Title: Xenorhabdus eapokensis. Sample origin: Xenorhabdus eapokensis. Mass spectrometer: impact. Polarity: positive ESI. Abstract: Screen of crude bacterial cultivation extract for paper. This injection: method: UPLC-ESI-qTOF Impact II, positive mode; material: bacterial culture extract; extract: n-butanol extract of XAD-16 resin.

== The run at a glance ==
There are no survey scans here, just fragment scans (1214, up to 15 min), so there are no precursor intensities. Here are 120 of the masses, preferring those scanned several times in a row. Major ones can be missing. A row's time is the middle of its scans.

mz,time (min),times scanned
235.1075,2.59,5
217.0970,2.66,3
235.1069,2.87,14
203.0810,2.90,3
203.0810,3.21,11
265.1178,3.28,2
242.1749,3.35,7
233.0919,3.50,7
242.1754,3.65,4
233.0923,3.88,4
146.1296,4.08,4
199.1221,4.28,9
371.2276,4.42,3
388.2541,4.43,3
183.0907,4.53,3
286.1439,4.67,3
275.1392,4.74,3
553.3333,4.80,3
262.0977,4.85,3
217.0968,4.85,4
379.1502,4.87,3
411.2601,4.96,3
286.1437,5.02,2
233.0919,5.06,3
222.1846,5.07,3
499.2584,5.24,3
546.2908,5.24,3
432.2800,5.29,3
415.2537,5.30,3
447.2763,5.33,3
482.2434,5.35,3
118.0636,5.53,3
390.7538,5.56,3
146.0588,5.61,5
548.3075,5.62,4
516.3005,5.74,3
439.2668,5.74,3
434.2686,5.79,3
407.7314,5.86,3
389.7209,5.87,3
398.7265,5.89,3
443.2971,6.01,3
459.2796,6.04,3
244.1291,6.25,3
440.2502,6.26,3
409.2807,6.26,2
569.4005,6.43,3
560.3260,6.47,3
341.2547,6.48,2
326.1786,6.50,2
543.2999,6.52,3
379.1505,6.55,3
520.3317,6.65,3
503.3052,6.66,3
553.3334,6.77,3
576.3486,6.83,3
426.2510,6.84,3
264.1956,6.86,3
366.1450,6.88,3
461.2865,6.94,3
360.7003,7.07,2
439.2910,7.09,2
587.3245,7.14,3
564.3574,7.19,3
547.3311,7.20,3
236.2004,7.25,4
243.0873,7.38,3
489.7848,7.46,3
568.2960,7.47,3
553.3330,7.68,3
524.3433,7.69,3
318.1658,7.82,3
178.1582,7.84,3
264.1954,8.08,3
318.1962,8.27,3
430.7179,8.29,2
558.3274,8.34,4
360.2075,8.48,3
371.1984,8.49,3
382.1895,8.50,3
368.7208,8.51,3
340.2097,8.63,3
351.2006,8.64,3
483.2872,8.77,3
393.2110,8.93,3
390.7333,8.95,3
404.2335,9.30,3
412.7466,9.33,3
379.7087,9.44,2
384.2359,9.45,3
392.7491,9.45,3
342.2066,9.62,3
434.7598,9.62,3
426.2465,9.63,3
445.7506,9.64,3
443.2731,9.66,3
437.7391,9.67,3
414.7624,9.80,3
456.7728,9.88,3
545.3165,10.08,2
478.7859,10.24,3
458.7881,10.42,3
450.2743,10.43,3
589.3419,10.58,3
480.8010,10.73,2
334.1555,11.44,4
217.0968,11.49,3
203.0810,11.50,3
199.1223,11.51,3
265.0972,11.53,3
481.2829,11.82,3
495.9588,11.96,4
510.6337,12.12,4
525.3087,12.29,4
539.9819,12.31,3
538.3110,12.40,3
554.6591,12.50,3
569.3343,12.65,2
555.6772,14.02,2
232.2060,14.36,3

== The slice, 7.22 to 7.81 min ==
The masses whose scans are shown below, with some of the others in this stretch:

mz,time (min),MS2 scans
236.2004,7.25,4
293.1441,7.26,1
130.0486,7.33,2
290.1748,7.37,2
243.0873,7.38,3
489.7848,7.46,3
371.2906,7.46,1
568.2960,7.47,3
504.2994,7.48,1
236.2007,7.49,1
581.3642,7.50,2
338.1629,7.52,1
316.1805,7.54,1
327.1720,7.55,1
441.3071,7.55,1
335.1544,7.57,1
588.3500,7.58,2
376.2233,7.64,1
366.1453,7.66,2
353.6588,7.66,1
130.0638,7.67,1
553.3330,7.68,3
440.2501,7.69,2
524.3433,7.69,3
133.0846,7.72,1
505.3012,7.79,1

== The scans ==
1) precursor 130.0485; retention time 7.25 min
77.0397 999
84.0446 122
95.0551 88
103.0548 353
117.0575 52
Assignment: Fragments with one fitting formula: 84.0446 C4H6NO+. No formula scored well. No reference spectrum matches.

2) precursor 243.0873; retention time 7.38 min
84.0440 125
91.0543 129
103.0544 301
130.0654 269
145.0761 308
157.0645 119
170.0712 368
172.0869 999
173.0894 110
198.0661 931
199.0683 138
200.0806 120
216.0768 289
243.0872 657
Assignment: Neutral formula C12H10N4O2 ([M+H]+); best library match lumichrome, SMILES Cc1cc2nc3[nH]c(=O)[nH]c(=O)c3nc2cc1C.
Assigned peaks:
91.0543 = C7H7+ (C5H4N4O2 lost)
103.0544 = C8H7+ (C4H4N4O2 lost)
130.0654 = C9H8N+ (C3H3N3O2 lost)
145.0761 = C9H9N2+ (C3H2N2O2 lost)
170.0712 = C10H8N3+ (C2H3NO2 lost)
172.0869 = C10H10N3+ (C2HNO2 lost)
198.0661 = C11H8N3O+ (CH3NO lost)
200.0806 = C11H10N3O+ (HNCO lost)
216.0768 = C11H10N3O2+ (HCN lost)
243.0872 = C12H11N4O2+ precursor

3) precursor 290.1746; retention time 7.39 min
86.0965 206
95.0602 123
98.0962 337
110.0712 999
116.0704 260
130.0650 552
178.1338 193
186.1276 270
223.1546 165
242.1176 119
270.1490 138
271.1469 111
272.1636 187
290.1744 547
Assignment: Ion formula probably C17H24NO3+.
Assigned peaks:
86.0965 = C5H12N+
98.0962 = C6H12N+ (C11H12O3 lost)
116.0704 = C5H10NO2+ (C12H14O lost)
130.0650 = C9H8N+ (C8H16O3 lost)
186.1276 = C13H16N+ (C4H8O3 lost)
242.1176 = C15H16NO2+
272.1636 = C17H22NO2+ (H2O lost)
290.1744 = C17H24NO3+ precursor

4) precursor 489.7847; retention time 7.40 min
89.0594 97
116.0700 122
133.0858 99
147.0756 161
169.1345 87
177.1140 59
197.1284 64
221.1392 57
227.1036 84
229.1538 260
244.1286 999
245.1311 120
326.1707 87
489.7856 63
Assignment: Fragments with one fitting formula: 116.0700 C5H10NO2+, 89.0594 C4H9O2+. No formula scored well. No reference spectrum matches.

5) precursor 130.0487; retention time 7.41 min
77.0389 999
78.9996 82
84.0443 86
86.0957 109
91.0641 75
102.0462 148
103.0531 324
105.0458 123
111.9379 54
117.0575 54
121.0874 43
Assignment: Ion formula probably C5H8NO3+. This spectrum alone may not be enough to confirm it. Some main peaks are unassigned, so the spectrum may be mixed.

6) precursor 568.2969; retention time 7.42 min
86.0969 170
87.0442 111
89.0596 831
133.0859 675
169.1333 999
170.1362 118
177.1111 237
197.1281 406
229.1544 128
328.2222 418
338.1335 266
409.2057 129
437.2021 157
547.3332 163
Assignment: C26H42N5O9+; most likely C26H41N5O9 as [M+H]+. No structure assigned. Likely class: Polypeptides. This scan alone may not settle the call.
Assigned peaks:
86.0969 = C5H12N+
87.0442 = C4H7O2+
89.0596 = C4H9O2+
169.1333 = C9H17N2O+
197.1281 = C10H17N2O2+
229.1544 = C11H21N2O3+
328.2222 = C16H30N3O4+
409.2057 = C19H29N4O6+ (C7H13NO3 lost)
437.2021 = C20H29N4O7+ (C6H13NO2 lost)
Structure candidates for C26H41N5O9 [M+H]+, most likely first:
CC(C)CC(NC(=O)C(NC(=O)C1CCCN1C(=O)C(CCC(=O)O)NC(=O)C1CCC(=O)N1)C(C)C)C(=O)O (in silico) 7%
CCC(C)C(NC(=O)C(NC(=O)C1CCCN1C(=O)C(CCC(=O)O)NC(=O)C1CCC(=O)N1)C(C)C)C(=O)O (in silico) 3%
other 90%

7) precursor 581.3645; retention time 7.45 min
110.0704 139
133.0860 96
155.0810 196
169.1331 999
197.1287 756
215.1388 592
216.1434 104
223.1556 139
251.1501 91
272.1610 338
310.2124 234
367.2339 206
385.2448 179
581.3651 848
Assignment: Tentatively CC(C)CC(NC(=O)C(NC(=O)C1CCCN1)C(C)C)C(=O)NCC(=O)N1CCCC1C(=O)NC(C(=O)O)C(C)C or a related isomer (C28H48N6O7, [M+H]+).
Assigned peaks:
110.0704 = C5H8N3+
155.0810 = C7H11N2O2+
169.1331 = C9H17N2O+
197.1287 = C10H17N2O2+
215.1388 = C10H19N2O3+
272.1610 = C12H22N3O4+
310.2124 = C16H28N3O3+
367.2339 = C18H31N4O4+
581.3651 = C28H49N6O7+ precursor
Structure candidates for C28H48N6O7 [M+H]+, most likely first:
CC(C)CC(NC(=O)C(NC(=O)C1CCCN1)C(C)C)C(=O)NCC(=O)N1CCCC1C(=O)NC(C(=O)O)C(C)C 19%
other 81%

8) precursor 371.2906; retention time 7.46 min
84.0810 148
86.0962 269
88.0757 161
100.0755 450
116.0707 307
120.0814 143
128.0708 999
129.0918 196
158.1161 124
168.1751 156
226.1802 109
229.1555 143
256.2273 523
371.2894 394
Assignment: Fragments with one fitting formula: 168.1751 C11H22N+, 120.0814 C8H10N+, 116.0707 C5H10NO2+, 88.0757 C4H10NO+, 86.0962 C5H12N+, 84.0810 C5H10N+. Formula candidates: C20H39N2O4+, score 0.33. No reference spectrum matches.

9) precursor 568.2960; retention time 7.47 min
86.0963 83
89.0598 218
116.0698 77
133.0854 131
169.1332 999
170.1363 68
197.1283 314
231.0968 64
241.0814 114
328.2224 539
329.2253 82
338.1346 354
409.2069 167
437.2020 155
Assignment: C26H42N5O9+; most likely C26H41N5O9 as [M+H]+. No structure assigned.
Assigned peaks:
86.0963 = C5H12N+
89.0598 = C4H9O2+
116.0698 = C5H10NO2+
169.1332 = C9H17N2O+
197.1283 = C10H17N2O2+
231.0968 = C9H15N2O5+
241.0814 = C10H13N2O5+
328.2224 = C16H30N3O4+
338.1346 = C15H20N3O6+
409.2069 = C19H29N4O6+ (C7H13NO3 lost)
437.2020 = C20H29N4O7+ (C6H13NO2 lost)
Structure candidates for C26H41N5O9 [M+H]+, most likely first:
CC(C)CC(NC(=O)C(NC(=O)C1CCCN1C(=O)C(CCC(=O)O)NC(=O)C1CCC(=O)N1)C(C)C)C(=O)O (in silico) 8%
CCC(C)C(NC(=O)C(NC(=O)C1CCCN1C(=O)C(CCC(=O)O)NC(=O)C1CCC(=O)N1)C(C)C)C(=O)O (in silico) 3%
other 89%

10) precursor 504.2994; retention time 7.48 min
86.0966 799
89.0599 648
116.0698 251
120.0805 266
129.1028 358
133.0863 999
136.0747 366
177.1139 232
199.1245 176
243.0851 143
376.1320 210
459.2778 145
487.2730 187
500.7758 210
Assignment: Ion formula probably C21H46NO12+. This spectrum alone may not be enough to confirm it.
Assigned peaks:
89.0599 = C4H9O2+
243.0851 = C11H15O6+
459.2778 = C20H43O11+ (CH3NO lost)
487.2730 = C21H43O12+ (NH3 lost)

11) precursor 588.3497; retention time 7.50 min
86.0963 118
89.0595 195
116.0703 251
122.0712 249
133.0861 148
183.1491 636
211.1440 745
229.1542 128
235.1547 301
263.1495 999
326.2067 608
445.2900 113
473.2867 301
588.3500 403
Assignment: Fragments with one fitting formula: 116.0703 C5H10NO2+, 89.0595 C4H9O2+, 86.0963 C5H12N+. No formula scored well. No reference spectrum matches.

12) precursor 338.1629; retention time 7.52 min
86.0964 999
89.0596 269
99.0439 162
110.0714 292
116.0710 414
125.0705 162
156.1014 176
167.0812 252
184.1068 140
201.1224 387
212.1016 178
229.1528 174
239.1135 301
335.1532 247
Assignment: Fragments with one fitting formula: 116.0710 C5H10NO2+, 89.0596 C4H9O2+, 86.0964 C5H12N+. No formula scored well. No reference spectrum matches.

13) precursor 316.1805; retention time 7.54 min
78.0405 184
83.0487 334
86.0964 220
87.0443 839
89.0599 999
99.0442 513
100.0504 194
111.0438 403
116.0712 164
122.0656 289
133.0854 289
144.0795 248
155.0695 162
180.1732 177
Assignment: Fragments with one fitting formula: 116.0712 C5H10NO2+, 89.0599 C4H9O2+, 87.0443 C4H7O2+, 86.0964 C5H12N+. No formula scored well. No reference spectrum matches.

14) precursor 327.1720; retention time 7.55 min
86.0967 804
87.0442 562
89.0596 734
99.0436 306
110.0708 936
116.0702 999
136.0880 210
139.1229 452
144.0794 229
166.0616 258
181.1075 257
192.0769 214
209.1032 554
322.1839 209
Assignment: Fragments with one fitting formula: 116.0702 C5H10NO2+, 89.0596 C4H9O2+, 87.0442 C4H7O2+, 86.0967 C5H12N+. No formula scored well. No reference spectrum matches.

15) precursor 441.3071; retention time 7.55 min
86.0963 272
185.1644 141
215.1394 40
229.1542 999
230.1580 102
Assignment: C22H41N4O5+; most likely C22H40N4O5 as [M+H]+. No structure assigned.
Assigned peaks:
86.0963 = C5H12N+
185.1644 = C10H21N2O+
215.1394 = C10H19N2O3+
229.1542 = C11H21N2O3+
Structure candidates for C22H40N4O5 [M+H]+, most likely first:
CCC(C)C(NC(=O)C1CCCN1C(=O)C(NC(=O)C(N)CC(C)C)C(C)C)C(=O)O (in silico) 4%
CC(C)CC(N)C(=O)NC(C(=O)N1CCCC1C(=O)NC(CC(C)C)C(=O)O)C(C)C (in silico) 3%
CCC(C)C(N)C(=O)NC(C(=O)N1CCCC1C(=O)NC(C(=O)O)C(C)CC)C(C)C (in silico) 3%
other 90%

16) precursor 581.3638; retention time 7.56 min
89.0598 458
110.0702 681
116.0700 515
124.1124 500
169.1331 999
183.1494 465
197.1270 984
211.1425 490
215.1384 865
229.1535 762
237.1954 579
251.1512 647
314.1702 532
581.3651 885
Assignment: C28H49N6O7+; most likely C28H48N6O7 as [M+H]+. No structure assigned. This scan alone may not settle the call.
Assigned peaks:
110.0702 = C5H8N3+
116.0700 = C5H10NO2+
124.1124 = C8H14N+
169.1331 = C9H17N2O+
183.1494 = C10H19N2O+
215.1384 = C10H19N2O3+
229.1535 = C11H21N2O3+
237.1954 = C14H25N2O+
314.1702 = C14H24N3O5+
581.3651 = C28H49N6O7+ precursor
Structure candidates for C28H48N6O7 [M+H]+, most likely first:
CC(C)CC(NC(=O)C(NC(=O)C1CCCN1)C(C)C)C(=O)NCC(=O)N1CCCC1C(=O)NC(C(=O)O)C(C)C 18%
other 82%

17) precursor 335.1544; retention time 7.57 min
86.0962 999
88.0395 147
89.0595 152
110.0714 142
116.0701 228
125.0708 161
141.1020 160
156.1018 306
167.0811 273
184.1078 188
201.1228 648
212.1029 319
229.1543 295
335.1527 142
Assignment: Fragments with one fitting formula: 116.0701 C5H10NO2+, 89.0595 C4H9O2+, 88.0395 C3H6NO2+, 86.0962 C5H12N+. Formula candidates: C12H23N4O7+, score 0.10. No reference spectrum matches.

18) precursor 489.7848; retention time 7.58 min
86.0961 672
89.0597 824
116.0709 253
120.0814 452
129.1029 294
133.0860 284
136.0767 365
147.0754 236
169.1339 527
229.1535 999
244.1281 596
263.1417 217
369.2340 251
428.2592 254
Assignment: Fragments with one fitting formula: 147.0754 C5H11N2O3+, 120.0814 C8H10N+, 116.0709 C5H10NO2+, 89.0597 C4H9O2+, 86.0961 C5H12N+. No formula scored well. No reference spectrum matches.

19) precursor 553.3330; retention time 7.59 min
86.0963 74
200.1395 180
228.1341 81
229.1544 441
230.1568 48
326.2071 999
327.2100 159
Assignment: Tentatively CCC(C)C(NC(=O)C(N)CC(N)=O)C(=O)N1CCCC1C(=O)N1CCCC1C(=O)NC(CC(C)C)C(=O)O or a related isomer (C26H44N6O7, [M+H]+).
Assigned peaks:
86.0963 = C5H12N+
200.1395 = C9H18N3O2+
228.1341 = C10H18N3O3+
229.1544 = C11H21N2O3+
326.2071 = C16H28N3O4+

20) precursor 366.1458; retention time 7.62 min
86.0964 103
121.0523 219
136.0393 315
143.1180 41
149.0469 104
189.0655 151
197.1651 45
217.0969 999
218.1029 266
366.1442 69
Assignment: Fragments with one fitting formula: 86.0964 C5H12N+. Formula candidates: C17H24N3O4S+, score 0.14. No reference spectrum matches.

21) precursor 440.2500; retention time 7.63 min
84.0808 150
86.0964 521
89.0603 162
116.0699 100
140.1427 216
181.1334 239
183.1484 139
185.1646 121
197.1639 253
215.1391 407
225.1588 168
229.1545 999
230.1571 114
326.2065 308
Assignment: Fragments with one fitting formula: 140.1427 C9H18N+, 116.0699 C5H10NO2+, 89.0603 C4H9O2+, 86.0964 C5H12N+, 84.0808 C5H10N+. No formula scored well. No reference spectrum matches.

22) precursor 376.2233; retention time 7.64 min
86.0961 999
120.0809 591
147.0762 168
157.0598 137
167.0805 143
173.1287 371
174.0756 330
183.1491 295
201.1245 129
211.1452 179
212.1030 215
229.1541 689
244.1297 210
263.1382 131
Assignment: Ion formula probably C20H30N3O4+. This spectrum alone may not be enough to confirm it.
Assigned peaks:
86.0961 = C5H12N+
120.0809 = C8H10N+
147.0762 = C5H11N2O3+
157.0598 = C6H9N2O3+
167.0805 = C8H11N2O2+
173.1287 = C8H17N2O2+
174.0756 = C7H12NO4+
183.1491 = C10H19N2O+ (C10H11NO3 lost)
201.1245 = C9H17N2O3+ (C11H13NO lost)
211.1452 = C11H19N2O2+ (C9H11NO2 lost)
212.1030 = C9H14N3O3+ (C11H16O lost)
229.1541 = C11H21N2O3+ (C9H9NO lost)
244.1297 = C10H18N3O4+ (C10H12 lost)
263.1382 = C14H19N2O3+ (C6H11NO lost)

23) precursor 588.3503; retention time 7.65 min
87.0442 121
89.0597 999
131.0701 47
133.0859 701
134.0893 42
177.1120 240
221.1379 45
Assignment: Fragments with one fitting formula: 89.0597 C4H9O2+, 87.0442 C4H7O2+. No formula scored well. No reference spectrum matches.

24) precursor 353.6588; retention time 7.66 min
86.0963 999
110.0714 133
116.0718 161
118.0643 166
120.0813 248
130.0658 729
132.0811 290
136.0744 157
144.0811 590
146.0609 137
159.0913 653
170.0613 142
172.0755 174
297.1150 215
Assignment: Fragments with one fitting formula: 132.0811 C9H10N+, 130.0658 C9H8N+, 120.0813 C8H10N+, 116.0718 C5H10NO2+, 86.0963 C5H12N+. No formula scored well. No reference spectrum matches.

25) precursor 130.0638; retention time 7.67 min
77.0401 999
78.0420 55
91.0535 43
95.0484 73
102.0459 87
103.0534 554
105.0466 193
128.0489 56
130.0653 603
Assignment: The ion is C9H8N+.
Assigned peaks:
77.0401 = C6H5+ (C3H3N lost)
91.0535 = C7H7+ (C2HN lost)
103.0534 = C8H7+ (HCN lost)
130.0653 = C9H8N+ precursor

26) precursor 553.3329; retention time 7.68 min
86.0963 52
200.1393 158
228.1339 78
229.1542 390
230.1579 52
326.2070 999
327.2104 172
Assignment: Tentatively CCC(C)C(NC(=O)C(N)CC(N)=O)C(=O)N1CCCC1C(=O)N1CCCC1C(=O)NC(CC(C)C)C(=O)O or a related isomer (C26H44N6O7, [M+H]+). Likely class: Polypeptides.
Assigned peaks:
86.0963 = C5H12N+
200.1393 = C9H18N3O2+
228.1339 = C10H18N3O3+
229.1542 = C11H21N2O3+
326.2070 = C16H28N3O4+

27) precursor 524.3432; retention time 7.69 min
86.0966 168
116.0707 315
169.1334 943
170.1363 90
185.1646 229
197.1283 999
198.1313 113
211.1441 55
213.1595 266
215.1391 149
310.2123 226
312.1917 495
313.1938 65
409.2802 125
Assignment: C26H46N5O6+; most likely C26H45N5O6 as [M+H]+. No structure assigned. Likely class: Polypeptides.
Assigned peaks:
86.0966 = C5H12N+
116.0707 = C5H10NO2+
169.1334 = C9H17N2O+
185.1646 = C10H21N2O+
197.1283 = C10H17N2O2+
211.1441 = C11H19N2O2+
213.1595 = C11H21N2O2+
215.1391 = C10H19N2O3+
310.2123 = C16H28N3O3+
312.1917 = C15H26N3O4+
409.2802 = C21H37N4O4+ (C5H9NO2 lost)
Structure candidates for C26H45N5O6 [M+H]+, most likely first:
CC(C)CC(NC(=O)C(N)C(C)C)C(=O)N1CCCC1C(=O)NC(C(=O)N1CCCC1C(=O)O)C(C)C 45%
CCC(C)C(NC(=O)C(N)C(C)C)C(=O)N1CCCC1C(=O)NC(C(=O)N1CCCC1C(=O)O)C(C)C (in silico) 5%
other 50%

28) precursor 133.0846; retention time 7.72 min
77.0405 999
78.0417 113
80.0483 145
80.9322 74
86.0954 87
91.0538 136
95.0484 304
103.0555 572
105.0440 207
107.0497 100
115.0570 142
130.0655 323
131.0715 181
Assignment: No formula scored well. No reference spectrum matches.

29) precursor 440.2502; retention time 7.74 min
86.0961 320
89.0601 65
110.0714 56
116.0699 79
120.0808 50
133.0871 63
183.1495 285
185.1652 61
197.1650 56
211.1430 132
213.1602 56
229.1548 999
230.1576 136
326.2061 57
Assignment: Fragments with one fitting formula: 116.0699 C5H10NO2+, 89.0601 C4H9O2+, 86.0961 C5H12N+. No formula scored well. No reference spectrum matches.

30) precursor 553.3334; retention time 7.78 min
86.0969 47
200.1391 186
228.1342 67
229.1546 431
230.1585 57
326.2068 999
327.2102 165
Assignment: Tentatively CCC(C)C(NC(=O)C(N)CC(N)=O)C(=O)N1CCCC1C(=O)N1CCCC1C(=O)NC(CC(C)C)C(=O)O or a related isomer (C26H44N6O7, [M+H]+).
Assigned peaks:
86.0969 = C5H12N+
200.1391 = C9H18N3O2+
228.1342 = C10H18N3O3+
229.1546 = C11H21N2O3+
326.2068 = C16H28N3O4+

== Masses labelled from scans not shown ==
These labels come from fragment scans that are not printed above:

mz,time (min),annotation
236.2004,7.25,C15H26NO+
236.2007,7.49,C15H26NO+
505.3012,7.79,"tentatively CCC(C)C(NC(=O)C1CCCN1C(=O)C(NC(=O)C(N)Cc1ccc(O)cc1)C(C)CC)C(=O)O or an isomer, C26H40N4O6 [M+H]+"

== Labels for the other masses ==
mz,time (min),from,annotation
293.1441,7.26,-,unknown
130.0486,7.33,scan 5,tentatively C5H8NO3+ (the spectrum may be mixed)
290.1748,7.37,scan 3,tentatively C17H24NO3+
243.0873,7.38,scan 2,"putatively lumichrome, C12H10N4O2 [M+H]+"
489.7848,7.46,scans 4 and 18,unknown
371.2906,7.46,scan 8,unknown
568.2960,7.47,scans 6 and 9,probably C26H41N5O9 [M+H]+
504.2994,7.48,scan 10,tentatively C21H46NO12+
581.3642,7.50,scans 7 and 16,"tentatively CC(C)CC(NC(=O)C(NC(=O)C1CCCN1)C(C)C)C(=O)NCC(=O)N1CCCC1C(=O)NC(C(=O)O)C(C)C or an isomer, C28H48N6O7 [M+H]+"
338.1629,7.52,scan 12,unknown
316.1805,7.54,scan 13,unknown
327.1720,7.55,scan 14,unknown
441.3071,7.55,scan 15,probably C22H40N4O5 [M+H]+
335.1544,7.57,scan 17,unknown
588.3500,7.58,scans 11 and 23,unknown
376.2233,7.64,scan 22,tentatively C20H30N3O4+
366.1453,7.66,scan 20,unknown
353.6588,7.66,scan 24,unknown
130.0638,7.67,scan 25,C9H8N+
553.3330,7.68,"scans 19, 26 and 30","tentatively CCC(C)C(NC(=O)C(N)CC(N)=O)C(=O)N1CCCC1C(=O)N1CCCC1C(=O)NC(CC(C)C)C(=O)O or an isomer, C26H44N6O7 [M+H]+"
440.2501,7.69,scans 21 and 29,unknown
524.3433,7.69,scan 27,probably C26H45N5O6 [M+H]+
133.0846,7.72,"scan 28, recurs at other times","unknown (perhaps background, or a peak's tail)"